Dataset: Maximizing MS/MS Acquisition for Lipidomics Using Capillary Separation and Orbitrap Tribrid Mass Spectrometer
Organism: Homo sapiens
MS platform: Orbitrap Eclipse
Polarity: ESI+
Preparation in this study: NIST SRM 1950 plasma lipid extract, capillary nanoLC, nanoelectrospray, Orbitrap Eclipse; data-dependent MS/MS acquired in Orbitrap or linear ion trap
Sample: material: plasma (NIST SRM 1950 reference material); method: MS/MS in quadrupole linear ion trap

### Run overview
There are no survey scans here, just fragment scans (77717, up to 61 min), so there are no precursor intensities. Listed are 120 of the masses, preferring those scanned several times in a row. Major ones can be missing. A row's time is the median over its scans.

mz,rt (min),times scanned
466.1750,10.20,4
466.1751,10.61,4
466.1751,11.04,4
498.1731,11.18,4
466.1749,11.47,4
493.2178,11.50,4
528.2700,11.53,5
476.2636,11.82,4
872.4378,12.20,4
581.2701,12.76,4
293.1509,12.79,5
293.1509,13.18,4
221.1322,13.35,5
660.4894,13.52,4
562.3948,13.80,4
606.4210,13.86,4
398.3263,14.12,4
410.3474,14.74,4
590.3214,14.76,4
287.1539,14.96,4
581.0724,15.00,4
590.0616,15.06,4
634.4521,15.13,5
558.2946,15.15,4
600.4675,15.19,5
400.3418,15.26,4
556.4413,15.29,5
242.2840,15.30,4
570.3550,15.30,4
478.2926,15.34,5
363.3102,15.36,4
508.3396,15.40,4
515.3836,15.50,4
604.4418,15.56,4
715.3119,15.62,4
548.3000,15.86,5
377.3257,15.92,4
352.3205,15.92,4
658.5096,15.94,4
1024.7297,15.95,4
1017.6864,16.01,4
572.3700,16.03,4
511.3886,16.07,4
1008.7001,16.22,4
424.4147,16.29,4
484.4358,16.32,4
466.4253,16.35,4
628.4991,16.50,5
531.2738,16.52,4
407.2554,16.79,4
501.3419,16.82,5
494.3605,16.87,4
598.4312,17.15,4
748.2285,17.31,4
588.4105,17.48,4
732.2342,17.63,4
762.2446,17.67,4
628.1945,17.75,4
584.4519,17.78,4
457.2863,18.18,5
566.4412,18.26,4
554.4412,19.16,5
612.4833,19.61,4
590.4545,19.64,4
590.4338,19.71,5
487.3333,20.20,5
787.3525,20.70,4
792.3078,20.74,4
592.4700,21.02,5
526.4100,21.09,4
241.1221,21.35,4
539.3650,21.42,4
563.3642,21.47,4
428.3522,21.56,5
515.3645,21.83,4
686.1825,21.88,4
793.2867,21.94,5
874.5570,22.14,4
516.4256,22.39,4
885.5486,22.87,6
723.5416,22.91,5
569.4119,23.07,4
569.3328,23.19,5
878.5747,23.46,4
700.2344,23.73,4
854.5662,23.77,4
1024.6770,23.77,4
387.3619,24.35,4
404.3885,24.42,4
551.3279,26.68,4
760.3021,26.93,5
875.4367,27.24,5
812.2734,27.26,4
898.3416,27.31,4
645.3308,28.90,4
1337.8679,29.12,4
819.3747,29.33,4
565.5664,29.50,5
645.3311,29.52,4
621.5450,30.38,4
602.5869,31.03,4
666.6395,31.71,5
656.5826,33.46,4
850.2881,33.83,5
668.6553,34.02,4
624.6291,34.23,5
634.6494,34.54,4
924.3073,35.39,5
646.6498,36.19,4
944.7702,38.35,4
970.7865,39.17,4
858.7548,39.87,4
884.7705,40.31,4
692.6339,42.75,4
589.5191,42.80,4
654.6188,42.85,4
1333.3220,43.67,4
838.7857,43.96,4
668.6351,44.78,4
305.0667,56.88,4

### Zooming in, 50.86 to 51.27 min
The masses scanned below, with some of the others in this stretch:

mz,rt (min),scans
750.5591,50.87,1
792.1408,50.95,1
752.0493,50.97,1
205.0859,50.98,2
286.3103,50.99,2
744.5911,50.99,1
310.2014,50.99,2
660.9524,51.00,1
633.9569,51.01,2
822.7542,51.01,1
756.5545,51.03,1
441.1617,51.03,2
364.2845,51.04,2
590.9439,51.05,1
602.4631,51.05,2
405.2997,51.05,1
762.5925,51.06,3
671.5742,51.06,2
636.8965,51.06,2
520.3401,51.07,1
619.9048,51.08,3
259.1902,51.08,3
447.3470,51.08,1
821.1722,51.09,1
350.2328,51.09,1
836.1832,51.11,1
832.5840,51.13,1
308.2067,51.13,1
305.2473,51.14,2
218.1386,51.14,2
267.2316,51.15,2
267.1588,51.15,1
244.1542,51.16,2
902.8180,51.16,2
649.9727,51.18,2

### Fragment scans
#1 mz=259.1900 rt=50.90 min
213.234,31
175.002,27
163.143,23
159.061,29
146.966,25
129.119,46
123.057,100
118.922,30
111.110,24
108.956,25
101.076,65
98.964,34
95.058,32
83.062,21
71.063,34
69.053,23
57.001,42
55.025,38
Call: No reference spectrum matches. No formula scored well.

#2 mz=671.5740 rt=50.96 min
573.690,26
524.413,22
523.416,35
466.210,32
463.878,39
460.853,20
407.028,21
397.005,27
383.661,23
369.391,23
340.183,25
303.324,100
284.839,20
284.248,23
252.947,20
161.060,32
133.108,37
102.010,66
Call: Best ion formula, uncertain: C45H76NaO2+. This ion alone may not settle the call.

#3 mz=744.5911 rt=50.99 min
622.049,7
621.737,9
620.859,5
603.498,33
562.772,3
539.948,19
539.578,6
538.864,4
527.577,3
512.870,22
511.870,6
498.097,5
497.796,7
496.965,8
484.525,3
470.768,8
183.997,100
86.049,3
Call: Best ion formula, uncertain: C42H83NO7P+. A better scan would help confirm this. Some main peaks are unassigned, so the spectrum may be mixed.

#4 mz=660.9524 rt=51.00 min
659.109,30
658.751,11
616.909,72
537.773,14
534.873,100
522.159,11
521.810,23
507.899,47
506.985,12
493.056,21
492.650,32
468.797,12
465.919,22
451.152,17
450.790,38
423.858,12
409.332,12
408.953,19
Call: Reads as inorganic or metal-containing ion.

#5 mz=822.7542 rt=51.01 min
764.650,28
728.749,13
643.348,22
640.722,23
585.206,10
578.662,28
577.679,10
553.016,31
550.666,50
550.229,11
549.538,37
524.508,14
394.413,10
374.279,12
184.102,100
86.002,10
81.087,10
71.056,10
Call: Best ion formula, uncertain: C51H100NO6+. Some main peaks are unassigned, so the spectrum may be mixed.

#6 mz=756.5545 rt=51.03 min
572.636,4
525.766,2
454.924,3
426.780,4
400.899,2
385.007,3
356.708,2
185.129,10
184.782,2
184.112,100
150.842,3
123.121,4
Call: Best ion formula, uncertain: C42H79NO8P+. Likely class: Glycerophospholipids.
Assigned peaks: 184.112 C13H14N+

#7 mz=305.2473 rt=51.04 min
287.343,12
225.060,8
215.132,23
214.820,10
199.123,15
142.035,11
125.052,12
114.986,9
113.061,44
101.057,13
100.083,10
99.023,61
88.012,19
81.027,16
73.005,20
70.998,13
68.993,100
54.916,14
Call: Best ion formula, uncertain: C20H33O2+. Some main peaks are unassigned, so the spectrum may be mixed.

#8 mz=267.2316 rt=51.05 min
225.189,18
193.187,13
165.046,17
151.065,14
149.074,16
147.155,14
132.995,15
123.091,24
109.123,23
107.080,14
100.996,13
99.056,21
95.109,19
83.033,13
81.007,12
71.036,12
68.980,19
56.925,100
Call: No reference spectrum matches. No formula scored well.

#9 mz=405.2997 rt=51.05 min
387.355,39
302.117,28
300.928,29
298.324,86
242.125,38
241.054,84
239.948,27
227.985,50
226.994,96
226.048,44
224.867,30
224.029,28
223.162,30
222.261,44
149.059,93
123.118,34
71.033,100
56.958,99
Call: Best ion formula, uncertain: C25H41O4+. Some main peaks are unassigned, so the spectrum may be mixed.

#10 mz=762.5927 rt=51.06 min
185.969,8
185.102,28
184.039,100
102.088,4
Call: A weak lead: PC 34:1, C42H82NO8P, [M+H]+. The selected precursor is its M+2 isotope peak.

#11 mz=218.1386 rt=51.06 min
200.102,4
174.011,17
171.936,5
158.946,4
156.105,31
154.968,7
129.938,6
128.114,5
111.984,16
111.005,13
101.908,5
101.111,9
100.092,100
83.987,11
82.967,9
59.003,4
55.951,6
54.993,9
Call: Best ion formula, uncertain: C10H20NO4+. Some main peaks are unassigned, so the spectrum may be mixed.

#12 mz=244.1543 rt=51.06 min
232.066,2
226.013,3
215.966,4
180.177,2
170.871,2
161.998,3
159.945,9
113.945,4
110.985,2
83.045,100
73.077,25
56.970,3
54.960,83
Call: Best ion formula, uncertain: C12H22NO4+. Some main peaks are unassigned, so the spectrum may be mixed.

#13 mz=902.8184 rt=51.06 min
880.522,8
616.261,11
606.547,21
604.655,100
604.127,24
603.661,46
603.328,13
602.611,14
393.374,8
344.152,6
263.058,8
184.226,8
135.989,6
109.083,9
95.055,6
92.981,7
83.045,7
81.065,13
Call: Best ion formula, uncertain: C57H108NO6+.

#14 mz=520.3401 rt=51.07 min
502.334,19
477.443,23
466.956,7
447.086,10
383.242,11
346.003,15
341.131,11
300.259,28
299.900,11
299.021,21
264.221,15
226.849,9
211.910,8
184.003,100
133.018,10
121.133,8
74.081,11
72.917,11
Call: Best ion formula, uncertain: C26H51NO7P+.

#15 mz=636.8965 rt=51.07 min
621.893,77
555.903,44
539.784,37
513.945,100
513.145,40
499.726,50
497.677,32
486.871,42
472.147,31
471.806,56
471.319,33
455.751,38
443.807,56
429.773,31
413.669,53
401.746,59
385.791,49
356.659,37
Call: Reads as inorganic or metal-containing ion.

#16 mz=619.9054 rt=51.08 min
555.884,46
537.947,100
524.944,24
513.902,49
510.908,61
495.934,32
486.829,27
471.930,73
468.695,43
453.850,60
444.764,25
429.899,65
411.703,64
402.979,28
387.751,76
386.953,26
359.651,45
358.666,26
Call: Reads as inorganic or metal-containing ion.

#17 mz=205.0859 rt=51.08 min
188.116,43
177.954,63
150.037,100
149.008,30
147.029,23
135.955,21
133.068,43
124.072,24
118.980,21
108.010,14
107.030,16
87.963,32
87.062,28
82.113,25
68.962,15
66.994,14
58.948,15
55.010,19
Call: Best ion formula, uncertain: C12H13O3+. Some main peaks are unassigned, so the spectrum may be mixed.

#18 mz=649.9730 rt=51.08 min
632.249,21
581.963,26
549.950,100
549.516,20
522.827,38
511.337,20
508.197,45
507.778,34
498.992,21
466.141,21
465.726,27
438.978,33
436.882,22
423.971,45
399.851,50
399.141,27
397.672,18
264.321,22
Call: Reads as inorganic or metal-containing ion.

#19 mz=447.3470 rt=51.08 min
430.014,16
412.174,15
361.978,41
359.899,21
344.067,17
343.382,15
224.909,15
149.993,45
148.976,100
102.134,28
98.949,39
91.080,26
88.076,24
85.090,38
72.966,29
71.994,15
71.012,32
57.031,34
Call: Best ion formula, uncertain: C28H47O4+. Some main peaks are unassigned, so the spectrum may be mixed.

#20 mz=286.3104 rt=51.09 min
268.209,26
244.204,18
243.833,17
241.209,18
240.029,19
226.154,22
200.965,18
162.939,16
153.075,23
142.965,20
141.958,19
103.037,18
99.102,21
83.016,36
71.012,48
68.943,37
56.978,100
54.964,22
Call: Best ion formula, uncertain: C18H40NO+. Some main peaks are unassigned, so the spectrum may be mixed.

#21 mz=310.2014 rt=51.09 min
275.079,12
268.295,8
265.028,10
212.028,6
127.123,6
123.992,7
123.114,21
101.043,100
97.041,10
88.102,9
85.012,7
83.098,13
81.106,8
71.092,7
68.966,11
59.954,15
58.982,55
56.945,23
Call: Composition C17H28NO4+; not identified further. A better scan would help confirm this. Some main peaks are unassigned, so the spectrum may be mixed.

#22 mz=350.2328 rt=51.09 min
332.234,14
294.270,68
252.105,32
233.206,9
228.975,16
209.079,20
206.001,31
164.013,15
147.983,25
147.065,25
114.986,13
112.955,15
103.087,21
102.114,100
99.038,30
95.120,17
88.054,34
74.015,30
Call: Best ion formula, uncertain: C20H32NO4+. Some main peaks are unassigned, so the spectrum may be mixed.

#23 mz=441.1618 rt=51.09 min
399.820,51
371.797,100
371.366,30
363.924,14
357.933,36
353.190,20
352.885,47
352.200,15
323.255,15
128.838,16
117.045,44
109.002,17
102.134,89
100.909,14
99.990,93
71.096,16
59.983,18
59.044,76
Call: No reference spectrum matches. No formula scored well.

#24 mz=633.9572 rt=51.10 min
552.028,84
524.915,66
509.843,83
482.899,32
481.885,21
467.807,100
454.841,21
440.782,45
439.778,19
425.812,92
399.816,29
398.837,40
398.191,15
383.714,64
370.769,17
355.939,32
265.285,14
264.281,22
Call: Reads as inorganic or metal-containing ion.

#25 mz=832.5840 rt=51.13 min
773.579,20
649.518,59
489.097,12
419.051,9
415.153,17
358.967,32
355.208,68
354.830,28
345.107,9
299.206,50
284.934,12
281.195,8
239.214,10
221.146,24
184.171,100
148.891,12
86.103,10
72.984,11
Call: Best ion formula, uncertain: C48H83NO8P+. A better scan would help confirm this.

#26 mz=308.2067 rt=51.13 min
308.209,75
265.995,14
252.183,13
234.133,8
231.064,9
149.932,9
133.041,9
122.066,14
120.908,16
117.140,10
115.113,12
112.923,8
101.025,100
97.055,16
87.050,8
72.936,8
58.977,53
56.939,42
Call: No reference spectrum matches. No formula scored well.

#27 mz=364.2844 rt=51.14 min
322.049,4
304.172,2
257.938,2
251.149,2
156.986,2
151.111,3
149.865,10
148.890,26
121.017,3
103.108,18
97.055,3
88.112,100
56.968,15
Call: Composition C22H38NO3+; not identified further.
Assigned peaks: 88.112 C5H14N+

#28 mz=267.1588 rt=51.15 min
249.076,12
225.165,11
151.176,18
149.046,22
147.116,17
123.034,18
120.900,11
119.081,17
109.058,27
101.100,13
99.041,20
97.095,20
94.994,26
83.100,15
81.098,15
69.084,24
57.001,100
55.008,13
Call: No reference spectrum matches. No formula scored well.

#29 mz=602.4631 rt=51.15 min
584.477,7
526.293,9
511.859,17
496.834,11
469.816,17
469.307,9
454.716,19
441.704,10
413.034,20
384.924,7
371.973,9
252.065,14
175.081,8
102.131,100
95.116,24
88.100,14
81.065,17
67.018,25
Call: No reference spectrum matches. No formula scored well.

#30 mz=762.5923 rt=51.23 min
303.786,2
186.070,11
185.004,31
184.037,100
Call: A weak lead: PC 34:1, C42H82NO8P, [M+H]+. The selected precursor is its M+2 isotope peak.

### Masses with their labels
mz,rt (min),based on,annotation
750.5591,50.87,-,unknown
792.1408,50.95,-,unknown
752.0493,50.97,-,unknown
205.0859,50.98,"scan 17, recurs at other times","tentatively C12H13O3+ (the spectrum may be mixed) (perhaps background, or a peak's tail)"
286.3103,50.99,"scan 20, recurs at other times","tentatively C18H40NO+ (the spectrum may be mixed) (perhaps background, or a peak's tail)"
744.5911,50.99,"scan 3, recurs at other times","tentatively C42H83NO7P+ (the spectrum may be mixed) (perhaps background, or a peak's tail)"
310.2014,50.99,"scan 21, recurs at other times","probably C17H28NO4+ (the spectrum may be mixed) (perhaps background, or a peak's tail)"
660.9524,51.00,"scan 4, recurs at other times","probably an inorganic or metal-containing ion (perhaps background, or a peak's tail)"
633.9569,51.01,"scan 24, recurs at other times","probably an inorganic or metal-containing ion (perhaps background, or a peak's tail)"
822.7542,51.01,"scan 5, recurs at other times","tentatively C51H100NO6+ (the spectrum may be mixed) (perhaps background, or a peak's tail)"
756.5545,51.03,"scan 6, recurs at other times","tentatively C42H79NO8P+ (perhaps background, or a peak's tail)"
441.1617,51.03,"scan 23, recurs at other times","unknown (perhaps background, or a peak's tail)"
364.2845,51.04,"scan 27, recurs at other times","C22H38NO3+ (perhaps background, or a peak's tail)"
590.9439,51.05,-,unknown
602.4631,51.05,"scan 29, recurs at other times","unknown (perhaps background, or a peak's tail)"
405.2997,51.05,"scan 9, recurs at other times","tentatively C25H41O4+ (the spectrum may be mixed) (perhaps background, or a peak's tail)"
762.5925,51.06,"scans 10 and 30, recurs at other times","perhaps an isotope peak of C42H83NO8P+ (perhaps background, or a peak's tail)"
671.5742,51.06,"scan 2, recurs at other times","tentatively C45H76NaO2+ (perhaps background, or a peak's tail)"
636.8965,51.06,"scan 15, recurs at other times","probably an inorganic or metal-containing ion (perhaps background, or a peak's tail)"
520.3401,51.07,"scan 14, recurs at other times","tentatively C26H51NO7P+ (perhaps background, or a peak's tail)"
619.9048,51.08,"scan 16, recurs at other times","probably an inorganic or metal-containing ion (perhaps background, or a peak's tail)"
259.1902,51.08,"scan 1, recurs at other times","unknown (perhaps background, or a peak's tail)"
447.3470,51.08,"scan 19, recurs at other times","tentatively C28H47O4+ (the spectrum may be mixed) (perhaps background, or a peak's tail)"
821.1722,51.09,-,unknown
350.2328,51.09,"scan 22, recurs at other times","tentatively C20H32NO4+ (the spectrum may be mixed) (perhaps background, or a peak's tail)"
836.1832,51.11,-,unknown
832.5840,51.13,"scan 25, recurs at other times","tentatively C48H83NO8P+ (perhaps background, or a peak's tail)"
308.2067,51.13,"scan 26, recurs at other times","unknown (perhaps background, or a peak's tail)"
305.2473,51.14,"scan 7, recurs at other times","tentatively C20H33O2+ (the spectrum may be mixed) (perhaps background, or a peak's tail)"
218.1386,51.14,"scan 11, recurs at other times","tentatively C10H20NO4+ (the spectrum may be mixed) (perhaps background, or a peak's tail)"
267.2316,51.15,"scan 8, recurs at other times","unknown (perhaps background, or a peak's tail)"
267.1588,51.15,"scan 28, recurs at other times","unknown (perhaps background, or a peak's tail)"
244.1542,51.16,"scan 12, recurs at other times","tentatively C12H22NO4+ (the spectrum may be mixed) (perhaps background, or a peak's tail)"
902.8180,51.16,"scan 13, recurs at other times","tentatively C57H108NO6+ (perhaps background, or a peak's tail)"
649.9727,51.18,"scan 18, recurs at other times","probably an inorganic or metal-containing ion (perhaps background, or a peak's tail)"